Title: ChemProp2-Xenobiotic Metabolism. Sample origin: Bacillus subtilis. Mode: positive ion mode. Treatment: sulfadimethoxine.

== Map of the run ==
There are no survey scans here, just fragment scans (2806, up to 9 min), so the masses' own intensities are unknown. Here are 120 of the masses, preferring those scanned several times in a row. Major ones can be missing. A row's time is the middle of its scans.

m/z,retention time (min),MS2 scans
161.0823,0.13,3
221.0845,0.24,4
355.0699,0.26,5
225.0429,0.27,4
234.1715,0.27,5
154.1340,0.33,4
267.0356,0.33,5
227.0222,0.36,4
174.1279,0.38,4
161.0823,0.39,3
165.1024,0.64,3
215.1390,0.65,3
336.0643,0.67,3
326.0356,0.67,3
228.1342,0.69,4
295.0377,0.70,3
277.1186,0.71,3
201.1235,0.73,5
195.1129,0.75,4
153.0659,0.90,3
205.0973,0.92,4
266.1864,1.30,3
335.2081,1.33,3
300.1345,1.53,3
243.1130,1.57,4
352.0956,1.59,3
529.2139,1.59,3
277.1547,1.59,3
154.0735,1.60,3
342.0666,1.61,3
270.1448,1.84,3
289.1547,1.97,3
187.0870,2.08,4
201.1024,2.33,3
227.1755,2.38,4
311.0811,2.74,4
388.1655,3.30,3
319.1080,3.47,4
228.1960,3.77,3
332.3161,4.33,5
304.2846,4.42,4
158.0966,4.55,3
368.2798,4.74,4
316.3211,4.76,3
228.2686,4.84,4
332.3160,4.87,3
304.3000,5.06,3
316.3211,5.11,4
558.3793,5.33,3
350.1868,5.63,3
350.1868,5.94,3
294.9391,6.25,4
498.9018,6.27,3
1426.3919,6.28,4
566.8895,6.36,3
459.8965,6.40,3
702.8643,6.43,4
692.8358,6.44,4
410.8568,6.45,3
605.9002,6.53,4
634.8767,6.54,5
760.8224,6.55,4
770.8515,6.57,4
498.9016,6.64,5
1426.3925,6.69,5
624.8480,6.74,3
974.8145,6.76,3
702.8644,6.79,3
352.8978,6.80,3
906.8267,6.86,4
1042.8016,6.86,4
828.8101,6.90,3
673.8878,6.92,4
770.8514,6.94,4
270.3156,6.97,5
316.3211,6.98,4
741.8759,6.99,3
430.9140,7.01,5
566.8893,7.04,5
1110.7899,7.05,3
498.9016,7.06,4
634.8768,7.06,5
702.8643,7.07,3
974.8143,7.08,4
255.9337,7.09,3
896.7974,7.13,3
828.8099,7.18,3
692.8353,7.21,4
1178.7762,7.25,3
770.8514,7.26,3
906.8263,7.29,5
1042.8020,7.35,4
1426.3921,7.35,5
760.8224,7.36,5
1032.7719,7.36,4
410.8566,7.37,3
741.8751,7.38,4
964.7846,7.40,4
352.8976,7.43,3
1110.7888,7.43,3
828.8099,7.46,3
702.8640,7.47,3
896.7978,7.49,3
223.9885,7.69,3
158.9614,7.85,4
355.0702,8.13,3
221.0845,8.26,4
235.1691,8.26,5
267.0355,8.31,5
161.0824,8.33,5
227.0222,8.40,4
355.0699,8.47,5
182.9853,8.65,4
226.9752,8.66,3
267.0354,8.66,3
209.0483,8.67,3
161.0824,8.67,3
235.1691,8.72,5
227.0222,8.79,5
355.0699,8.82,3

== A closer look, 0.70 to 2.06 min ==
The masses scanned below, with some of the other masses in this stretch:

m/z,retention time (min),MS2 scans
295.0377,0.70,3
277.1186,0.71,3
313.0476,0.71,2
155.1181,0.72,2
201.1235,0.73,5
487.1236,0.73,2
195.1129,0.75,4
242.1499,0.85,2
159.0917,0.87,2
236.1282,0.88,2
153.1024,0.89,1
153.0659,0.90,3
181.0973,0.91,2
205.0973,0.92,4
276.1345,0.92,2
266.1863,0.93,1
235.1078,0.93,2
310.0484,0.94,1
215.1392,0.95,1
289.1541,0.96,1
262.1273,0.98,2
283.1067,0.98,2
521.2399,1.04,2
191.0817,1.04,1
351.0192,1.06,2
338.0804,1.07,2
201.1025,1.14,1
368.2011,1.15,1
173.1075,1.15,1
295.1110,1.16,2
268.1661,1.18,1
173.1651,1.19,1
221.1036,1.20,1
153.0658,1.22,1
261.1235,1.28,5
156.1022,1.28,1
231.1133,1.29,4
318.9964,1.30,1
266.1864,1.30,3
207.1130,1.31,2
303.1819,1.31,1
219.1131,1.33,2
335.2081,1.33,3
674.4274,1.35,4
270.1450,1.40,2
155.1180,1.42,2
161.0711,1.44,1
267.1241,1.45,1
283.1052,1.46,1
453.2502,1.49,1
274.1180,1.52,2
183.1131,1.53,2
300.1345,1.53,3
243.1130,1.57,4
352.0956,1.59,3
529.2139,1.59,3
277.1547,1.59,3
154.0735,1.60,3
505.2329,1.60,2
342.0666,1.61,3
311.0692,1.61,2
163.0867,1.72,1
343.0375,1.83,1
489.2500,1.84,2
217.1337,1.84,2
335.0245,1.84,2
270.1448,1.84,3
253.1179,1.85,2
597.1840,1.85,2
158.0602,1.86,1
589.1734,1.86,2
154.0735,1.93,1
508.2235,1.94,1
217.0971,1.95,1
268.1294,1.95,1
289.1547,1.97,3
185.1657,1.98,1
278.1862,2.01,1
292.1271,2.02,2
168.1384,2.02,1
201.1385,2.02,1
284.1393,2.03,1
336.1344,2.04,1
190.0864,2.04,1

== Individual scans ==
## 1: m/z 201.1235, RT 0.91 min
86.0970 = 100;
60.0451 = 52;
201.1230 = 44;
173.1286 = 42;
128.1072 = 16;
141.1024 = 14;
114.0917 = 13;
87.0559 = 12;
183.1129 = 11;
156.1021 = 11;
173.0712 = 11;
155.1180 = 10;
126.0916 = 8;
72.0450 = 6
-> Losses from the precursor: H2O to 183.1129, CO to 173.1286, CH3NO to 156.1021, C2H4O2 to 141.1024. C9H17N2O3+; most likely C9H16N2O3 as [M+H]+. No structure assigned. Confidence 0.90. Class: Carboxylic acids and derivatives.

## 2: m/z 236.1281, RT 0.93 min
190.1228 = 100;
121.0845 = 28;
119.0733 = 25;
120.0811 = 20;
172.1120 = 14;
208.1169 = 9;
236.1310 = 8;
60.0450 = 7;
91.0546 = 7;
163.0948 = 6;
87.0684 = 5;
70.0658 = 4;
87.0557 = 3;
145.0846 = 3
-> C13H18NO3+; most likely C13H17NO3 as [M+H]+. No structure assigned. Confidence 0.96. Class: Carboxylic acids and derivatives.
Chance of each structure for C13H17NO3 [M+H]+: CC(=O)C(C)NC(Cc1ccccc1)C(=O)O (in silico) 19%; none of these 81%

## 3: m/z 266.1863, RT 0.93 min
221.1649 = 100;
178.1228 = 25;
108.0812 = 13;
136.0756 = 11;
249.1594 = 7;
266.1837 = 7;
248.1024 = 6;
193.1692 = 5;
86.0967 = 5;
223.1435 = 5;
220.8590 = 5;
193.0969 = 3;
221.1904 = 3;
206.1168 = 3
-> Losses from the precursor: CH3NO to 221.1649. Ion formula probably C14H24N3O2+. Confidence 0.82.

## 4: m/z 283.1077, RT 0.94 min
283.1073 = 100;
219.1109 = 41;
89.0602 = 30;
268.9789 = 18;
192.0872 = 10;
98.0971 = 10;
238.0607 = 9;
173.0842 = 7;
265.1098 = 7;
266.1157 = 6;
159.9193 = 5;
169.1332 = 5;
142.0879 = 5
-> Losses from the precursor: C2H8NO4P to 142.0879. Fragments with one fitting formula: 89.0602 C4H9O2+.

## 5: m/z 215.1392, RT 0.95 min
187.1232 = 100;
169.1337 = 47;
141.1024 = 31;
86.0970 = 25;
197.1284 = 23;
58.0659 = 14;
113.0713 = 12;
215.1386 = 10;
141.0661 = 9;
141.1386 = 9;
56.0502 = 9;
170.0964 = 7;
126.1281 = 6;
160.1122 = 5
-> Losses from the precursor: H2O to 197.1284, CH2O2 to 169.1337, C5H7NO3 to 86.0970. Fragments: 197.1284 C10H17N2O2+, 169.1337 C9H17N2O+, 141.1024 C7H13N2O+, 113.0713 C5H9N2O+, 86.0970 C5H12N+, 58.0659 C3H8N+. C10H19N2O3+; most likely C10H18N2O3 as [M+H]+. No structure assigned. Confidence 0.97.
Chance of each structure for C10H18N2O3 [M+H]+: CC(C)CC1NC(=O)C(C(C)O)NC1=O 16%; 3-butan-2-yl-6-(1-hydroxyethyl)piperazine-2,5-dione, CCC(C)C1NC(=O)C(C(C)O)NC1=O (in silico) 10%; none of these 74%

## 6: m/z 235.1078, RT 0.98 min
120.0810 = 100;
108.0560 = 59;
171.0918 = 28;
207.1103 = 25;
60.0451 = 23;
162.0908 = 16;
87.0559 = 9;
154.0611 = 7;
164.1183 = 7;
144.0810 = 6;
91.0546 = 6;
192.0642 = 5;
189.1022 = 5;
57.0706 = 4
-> Losses from the precursor: CH2O2 + H2O to 171.0918. Tentatively CYCLO(-PHE-SER), O=C1NC(Cc2ccccc2)C(=O)NC1CO or a related isomer (C12H14N2O3, [M+H]+). Confidence 0.53. Class: Carboxylic acids and derivatives.

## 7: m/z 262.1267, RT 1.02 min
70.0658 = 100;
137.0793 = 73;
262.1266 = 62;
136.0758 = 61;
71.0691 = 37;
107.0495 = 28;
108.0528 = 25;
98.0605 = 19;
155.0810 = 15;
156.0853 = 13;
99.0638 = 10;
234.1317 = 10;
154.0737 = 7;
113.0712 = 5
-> cyclo(tyrosyl-prolyl), O=C1NC(Cc2ccc(O)cc2)C(=O)N2CCCC12 or a close isomer (C14H16N2O3, [M+H]+). Confidence 0.93. Class: Carboxylic acids and derivatives. The selected precursor is its M+1 isotope peak.

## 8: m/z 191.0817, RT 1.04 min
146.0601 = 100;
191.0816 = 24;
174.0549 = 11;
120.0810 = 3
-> The ion is C10H11N2O2+. Confidence 1.00.

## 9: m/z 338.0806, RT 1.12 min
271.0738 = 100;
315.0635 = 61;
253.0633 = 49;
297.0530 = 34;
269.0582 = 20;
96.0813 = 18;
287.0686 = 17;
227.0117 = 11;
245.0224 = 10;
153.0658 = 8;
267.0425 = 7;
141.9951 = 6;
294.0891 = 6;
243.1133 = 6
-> Fragments with one fitting formula: 153.0658 C7H9N2O2+, 96.0813 C6H10N+.

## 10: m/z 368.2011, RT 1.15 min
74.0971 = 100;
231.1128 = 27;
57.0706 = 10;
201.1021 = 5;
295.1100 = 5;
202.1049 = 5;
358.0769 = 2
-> Fragments with one fitting formula: 74.0971 C4H12N+. Ranked ion formulas (unconfirmed): C26H26NO+ 0.19.

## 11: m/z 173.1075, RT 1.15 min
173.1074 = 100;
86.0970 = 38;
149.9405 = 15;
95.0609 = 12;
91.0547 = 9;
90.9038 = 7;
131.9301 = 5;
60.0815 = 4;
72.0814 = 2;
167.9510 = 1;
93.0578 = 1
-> Losses from the precursor: C6H6 to 95.0609. Assigned product ions: 95.0609 C5H7N2+, 91.0547 C7H7+. The ion is C11H13N2+.

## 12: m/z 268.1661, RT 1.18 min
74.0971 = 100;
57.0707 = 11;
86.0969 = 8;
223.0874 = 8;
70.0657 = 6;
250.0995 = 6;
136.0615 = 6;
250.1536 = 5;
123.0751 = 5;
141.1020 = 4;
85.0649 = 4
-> Fragments with one fitting formula: 86.0969 C5H12N+, 70.0657 C4H8N+.

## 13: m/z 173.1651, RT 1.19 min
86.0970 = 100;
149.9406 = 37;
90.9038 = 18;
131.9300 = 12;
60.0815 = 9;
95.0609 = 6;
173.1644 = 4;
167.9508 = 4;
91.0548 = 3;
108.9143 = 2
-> Fragments: 86.0970 C5H12N+, 60.0815 C3H10N+. C9H21N2O+; most likely C9H20N2O as [M+H]+. No structure assigned. Confidence 0.97. Class: Carboxylic acids and derivatives.

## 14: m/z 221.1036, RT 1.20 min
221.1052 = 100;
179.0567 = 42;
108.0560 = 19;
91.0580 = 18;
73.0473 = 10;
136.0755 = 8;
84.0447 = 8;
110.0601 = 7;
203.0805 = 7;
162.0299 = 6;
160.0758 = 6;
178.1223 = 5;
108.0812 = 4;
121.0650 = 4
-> Losses from the precursor: C3H6 to 179.0567, C3H9N to 162.0299. Fragments with one fitting formula: 110.0601 C6H8NO+, 108.0812 C7H10N+, 108.0560 C5H6N3+, 84.0447 C4H6NO+.

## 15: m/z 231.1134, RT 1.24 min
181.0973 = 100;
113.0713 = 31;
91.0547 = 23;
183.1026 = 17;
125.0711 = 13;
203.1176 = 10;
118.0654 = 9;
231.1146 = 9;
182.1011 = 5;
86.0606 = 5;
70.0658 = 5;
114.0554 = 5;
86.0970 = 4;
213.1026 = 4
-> The ion is C13H15N2O2+. This scan alone may not settle the call. Confidence 0.96.

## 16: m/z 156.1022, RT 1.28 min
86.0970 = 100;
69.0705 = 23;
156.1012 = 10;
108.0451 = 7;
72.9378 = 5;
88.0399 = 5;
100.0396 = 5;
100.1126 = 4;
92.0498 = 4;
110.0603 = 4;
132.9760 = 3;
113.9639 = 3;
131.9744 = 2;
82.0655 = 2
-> Fragments: 108.0451 C6H6NO+, 86.0970 C5H12N+, 69.0705 C5H9+. C8H14NO2+; most likely C8H13NO2 as [M+H]+. No structure assigned. Confidence 0.84.
Chance of each structure for C8H13NO2 [M+H]+: 2-butan-2-yl-3-hydroxy-1,2-dihydropyrrol-5-one, CCC(C)C1NC(=O)C=C1O 8%; 3-hydroxy-2-(2-methylpropyl)-1,2-dihydropyrrol-5-one, CC(C)CC1NC(=O)C=C1O 5%; none of these 87%

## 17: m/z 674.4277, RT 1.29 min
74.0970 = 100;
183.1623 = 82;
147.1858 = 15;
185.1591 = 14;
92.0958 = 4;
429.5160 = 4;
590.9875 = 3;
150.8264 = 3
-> Fragments with one fitting formula: 74.0970 C4H12N+. Ranked ion formulas (unconfirmed): C38H60NO9+ 0.12.

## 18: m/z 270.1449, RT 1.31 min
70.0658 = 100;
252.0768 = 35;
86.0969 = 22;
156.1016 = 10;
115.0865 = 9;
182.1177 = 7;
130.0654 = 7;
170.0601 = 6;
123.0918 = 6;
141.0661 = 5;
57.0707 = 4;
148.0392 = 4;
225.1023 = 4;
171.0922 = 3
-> Ion formula probably C12H20N3O4+. Confidence 0.51.

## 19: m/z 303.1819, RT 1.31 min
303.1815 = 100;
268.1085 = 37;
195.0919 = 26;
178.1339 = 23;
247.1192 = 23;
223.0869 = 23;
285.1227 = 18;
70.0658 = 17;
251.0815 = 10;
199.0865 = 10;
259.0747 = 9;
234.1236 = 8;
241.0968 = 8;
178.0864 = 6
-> Losses from the precursor: C4H8 to 247.1192. C16H23N4O2+; most likely C16H22N4O2 as [M+H]+. No structure assigned. Confidence 0.95. Class: Carboxylic acids and derivatives.

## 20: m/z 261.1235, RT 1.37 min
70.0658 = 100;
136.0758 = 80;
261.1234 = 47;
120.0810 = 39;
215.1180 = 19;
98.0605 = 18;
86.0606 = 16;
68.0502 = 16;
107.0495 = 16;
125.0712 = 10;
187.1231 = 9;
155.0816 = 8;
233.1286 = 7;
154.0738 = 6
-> Losses from the precursor: CH2O2 to 215.1180. [M+H]+ of C14H16N2O3; probably cyclo(tyrosyl-prolyl), O=C1NC(Cc2ccc(O)cc2)C(=O)N2CCCC12 or a near isomer. Confidence 0.88. Class: Carboxylic acids and derivatives.

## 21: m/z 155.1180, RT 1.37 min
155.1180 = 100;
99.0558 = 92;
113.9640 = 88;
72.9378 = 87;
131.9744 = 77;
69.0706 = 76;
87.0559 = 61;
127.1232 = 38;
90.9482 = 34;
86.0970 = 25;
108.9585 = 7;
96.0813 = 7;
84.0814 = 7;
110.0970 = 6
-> Losses from the precursor: CO to 127.1232, C4H8 to 99.0558, C5H8 to 87.0559. The ion is C8H15N2O+. This scan alone may not settle the call. Confidence 0.95.

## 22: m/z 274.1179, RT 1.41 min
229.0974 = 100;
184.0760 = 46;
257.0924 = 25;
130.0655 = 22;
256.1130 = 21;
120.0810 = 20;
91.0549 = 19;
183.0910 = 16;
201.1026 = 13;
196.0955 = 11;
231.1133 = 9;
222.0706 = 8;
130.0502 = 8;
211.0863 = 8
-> Likely metal adduct ion. Confidence 0.50.

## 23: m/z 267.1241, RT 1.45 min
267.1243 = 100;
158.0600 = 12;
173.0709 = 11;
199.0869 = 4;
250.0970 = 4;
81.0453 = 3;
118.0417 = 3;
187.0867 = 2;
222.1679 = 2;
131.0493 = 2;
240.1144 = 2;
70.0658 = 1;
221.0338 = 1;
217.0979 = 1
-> The ion is C15H15N4O+. Confidence 0.94.
Chance of each structure for C15H14N4O [M+H]+: 2-[2-(1H-imidazol-5-yl)ethyliminomethyl]quinolin-8-ol, Oc1cccc2ccc(C=NCCc3cnc[nH]3)nc12 18%; none of these 82%

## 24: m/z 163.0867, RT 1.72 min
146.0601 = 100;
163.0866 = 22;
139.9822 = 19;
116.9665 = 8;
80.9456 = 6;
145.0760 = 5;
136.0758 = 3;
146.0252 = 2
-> Fragments: 146.0601 C9H8NO+, 145.0760 C9H9N2+. The ion is C9H11N2O+. Confidence 0.99.

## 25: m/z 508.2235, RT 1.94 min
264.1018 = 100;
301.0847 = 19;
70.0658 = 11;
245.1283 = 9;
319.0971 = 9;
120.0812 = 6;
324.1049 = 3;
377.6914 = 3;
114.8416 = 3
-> Fragments with one fitting formula: 120.0812 C8H10N+. Ranked ion formulas (unconfirmed): C31H30N3O4+ 0.49.

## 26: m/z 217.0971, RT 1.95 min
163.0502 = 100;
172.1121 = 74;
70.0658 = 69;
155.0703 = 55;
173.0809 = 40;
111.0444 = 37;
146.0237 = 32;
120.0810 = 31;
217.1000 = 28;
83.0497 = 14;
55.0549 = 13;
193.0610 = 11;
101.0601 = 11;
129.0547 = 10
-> The ion is C12H13N2O2+. This ion alone may not settle the call. Confidence 0.96.

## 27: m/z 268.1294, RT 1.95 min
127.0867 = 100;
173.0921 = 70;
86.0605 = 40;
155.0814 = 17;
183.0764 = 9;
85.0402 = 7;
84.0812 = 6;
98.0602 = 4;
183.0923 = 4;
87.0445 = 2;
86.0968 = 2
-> Ion formula probably C12H18N3O4+. Confidence 0.58.
Chance of each structure for C12H17N3O4 [M+H]+: CCCC1NC(=O)N(CC(=O)N2CCCC2=O)C1=O (in silico) 16%; none of these 84%

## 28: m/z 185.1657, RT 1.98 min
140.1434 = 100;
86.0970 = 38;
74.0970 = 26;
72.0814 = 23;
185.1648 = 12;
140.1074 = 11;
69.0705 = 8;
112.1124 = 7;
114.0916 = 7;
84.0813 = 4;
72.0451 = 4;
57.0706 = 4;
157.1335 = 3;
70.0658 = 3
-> Fragments: 140.1434 C9H18N+, 86.0970 C5H12N+. The ion is C10H21N2O+. Confidence 1.00.

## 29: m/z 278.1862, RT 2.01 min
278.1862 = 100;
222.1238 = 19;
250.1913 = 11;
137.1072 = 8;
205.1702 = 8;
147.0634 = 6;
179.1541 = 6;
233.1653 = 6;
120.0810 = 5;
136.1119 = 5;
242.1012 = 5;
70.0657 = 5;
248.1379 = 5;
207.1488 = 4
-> Ion formula probably C15H24N3O2+. Confidence 0.63.

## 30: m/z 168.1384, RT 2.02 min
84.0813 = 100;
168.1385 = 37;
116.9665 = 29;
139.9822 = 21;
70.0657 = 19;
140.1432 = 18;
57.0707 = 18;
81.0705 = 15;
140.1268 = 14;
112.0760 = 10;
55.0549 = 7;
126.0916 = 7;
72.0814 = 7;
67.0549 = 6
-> The ion is C10H18NO+. Confidence 1.00.

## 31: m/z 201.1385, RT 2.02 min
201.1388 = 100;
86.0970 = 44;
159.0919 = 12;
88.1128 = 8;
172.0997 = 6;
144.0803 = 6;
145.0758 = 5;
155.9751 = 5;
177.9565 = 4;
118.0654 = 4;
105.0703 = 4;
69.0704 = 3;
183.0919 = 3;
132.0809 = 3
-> Fragment formulas: 159.0919 C10H11N2+, 145.0758 C9H9N2+, 144.0803 C10H10N+, 86.0970 C5H12N+. The ion is C13H17N2+. Confidence 0.93.

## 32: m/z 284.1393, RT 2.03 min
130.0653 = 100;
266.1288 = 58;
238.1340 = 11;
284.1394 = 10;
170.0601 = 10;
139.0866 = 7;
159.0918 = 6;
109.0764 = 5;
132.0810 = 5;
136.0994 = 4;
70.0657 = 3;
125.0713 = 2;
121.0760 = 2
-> Formula C16H17N3O2, ion [M+H]+. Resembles cyclo(L-Trp-L-Pro) (N1C(=O)C2CCCN2C(=O)C1Cc1c[nH]c2ccccc12) but not peak for peak; possibly an isomer. Compound class: Organic acids and derivatives / Carboxylic acids and derivatives.

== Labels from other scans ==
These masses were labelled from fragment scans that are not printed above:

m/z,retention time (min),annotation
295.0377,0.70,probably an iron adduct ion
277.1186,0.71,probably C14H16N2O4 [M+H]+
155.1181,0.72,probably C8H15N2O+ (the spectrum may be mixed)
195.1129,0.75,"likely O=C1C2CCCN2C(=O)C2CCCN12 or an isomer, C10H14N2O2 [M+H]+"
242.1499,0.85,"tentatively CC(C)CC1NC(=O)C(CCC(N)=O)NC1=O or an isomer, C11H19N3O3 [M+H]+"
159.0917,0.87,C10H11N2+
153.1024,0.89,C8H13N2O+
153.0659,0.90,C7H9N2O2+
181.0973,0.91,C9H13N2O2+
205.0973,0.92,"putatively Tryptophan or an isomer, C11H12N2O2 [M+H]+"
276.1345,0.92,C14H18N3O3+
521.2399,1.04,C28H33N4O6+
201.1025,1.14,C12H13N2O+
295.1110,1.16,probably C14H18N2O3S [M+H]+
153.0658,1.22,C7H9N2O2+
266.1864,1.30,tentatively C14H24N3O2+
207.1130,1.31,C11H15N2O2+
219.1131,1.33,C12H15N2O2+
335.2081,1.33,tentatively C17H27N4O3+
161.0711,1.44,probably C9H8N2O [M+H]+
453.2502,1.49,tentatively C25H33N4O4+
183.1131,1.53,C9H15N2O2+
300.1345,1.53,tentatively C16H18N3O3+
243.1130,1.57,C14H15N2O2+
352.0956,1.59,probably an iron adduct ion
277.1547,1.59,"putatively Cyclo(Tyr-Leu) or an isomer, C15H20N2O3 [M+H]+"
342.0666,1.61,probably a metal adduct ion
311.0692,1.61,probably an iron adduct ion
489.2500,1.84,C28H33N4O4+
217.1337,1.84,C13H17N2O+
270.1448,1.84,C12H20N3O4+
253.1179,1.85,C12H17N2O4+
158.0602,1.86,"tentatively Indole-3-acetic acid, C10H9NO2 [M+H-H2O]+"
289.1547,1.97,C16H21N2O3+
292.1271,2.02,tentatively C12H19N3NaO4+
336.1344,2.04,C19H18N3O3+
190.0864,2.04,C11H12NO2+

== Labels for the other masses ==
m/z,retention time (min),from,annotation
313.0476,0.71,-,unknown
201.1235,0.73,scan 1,probably C9H16N2O3 [M+H]+
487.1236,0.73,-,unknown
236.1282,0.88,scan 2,probably C13H17NO3 [M+H]+
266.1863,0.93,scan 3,tentatively C14H24N3O2+
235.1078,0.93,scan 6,"tentatively CYCLO(-PHE-SER) or an isomer, C12H14N2O3 [M+H]+"
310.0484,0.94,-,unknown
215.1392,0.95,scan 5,probably C10H18N2O3 [M+H]+
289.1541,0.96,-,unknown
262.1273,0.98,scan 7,perhaps an isotope peak of C14H17N2O3+
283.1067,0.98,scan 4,unknown
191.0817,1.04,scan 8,C10H11N2O2+
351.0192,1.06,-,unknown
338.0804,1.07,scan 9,unknown
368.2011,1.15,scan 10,unknown
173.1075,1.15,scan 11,probably C11H13N2+
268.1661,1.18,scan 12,unknown
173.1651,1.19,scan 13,probably C9H20N2O [M+H]+
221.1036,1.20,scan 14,unknown
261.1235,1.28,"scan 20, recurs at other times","likely cyclo(tyrosyl-prolyl) or an isomer, C14H16N2O3 [M+H]+ (perhaps background, or a peak's tail)"
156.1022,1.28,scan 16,probably C8H13NO2 [M+H]+
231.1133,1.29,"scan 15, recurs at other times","probably C13H15N2O2+ (perhaps background, or a peak's tail)"
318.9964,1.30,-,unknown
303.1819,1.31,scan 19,probably C16H22N4O2 [M+H]+
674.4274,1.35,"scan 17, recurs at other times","unknown (perhaps background, or a peak's tail)"
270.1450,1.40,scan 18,tentatively C12H20N3O4+
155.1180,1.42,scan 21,probably C8H15N2O+
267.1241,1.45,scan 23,C15H15N4O+
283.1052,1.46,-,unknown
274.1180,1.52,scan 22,probably a metal adduct ion
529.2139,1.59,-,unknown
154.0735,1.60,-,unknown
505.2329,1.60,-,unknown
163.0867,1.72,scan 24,C9H11N2O+
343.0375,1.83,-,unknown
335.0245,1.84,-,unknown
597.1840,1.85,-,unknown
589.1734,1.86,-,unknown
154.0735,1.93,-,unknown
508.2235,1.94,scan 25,unknown
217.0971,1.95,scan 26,probably C12H13N2O2+
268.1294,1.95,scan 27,tentatively C12H18N3O4+
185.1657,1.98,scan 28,C10H21N2O+
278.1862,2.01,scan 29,tentatively C15H24N3O2+
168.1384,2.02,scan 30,C10H18NO+
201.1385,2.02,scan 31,C13H17N2+
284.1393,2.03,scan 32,"tentatively cyclo(L-Trp-L-Pro) or an isomer, C16H17N3O2 [M+H]+"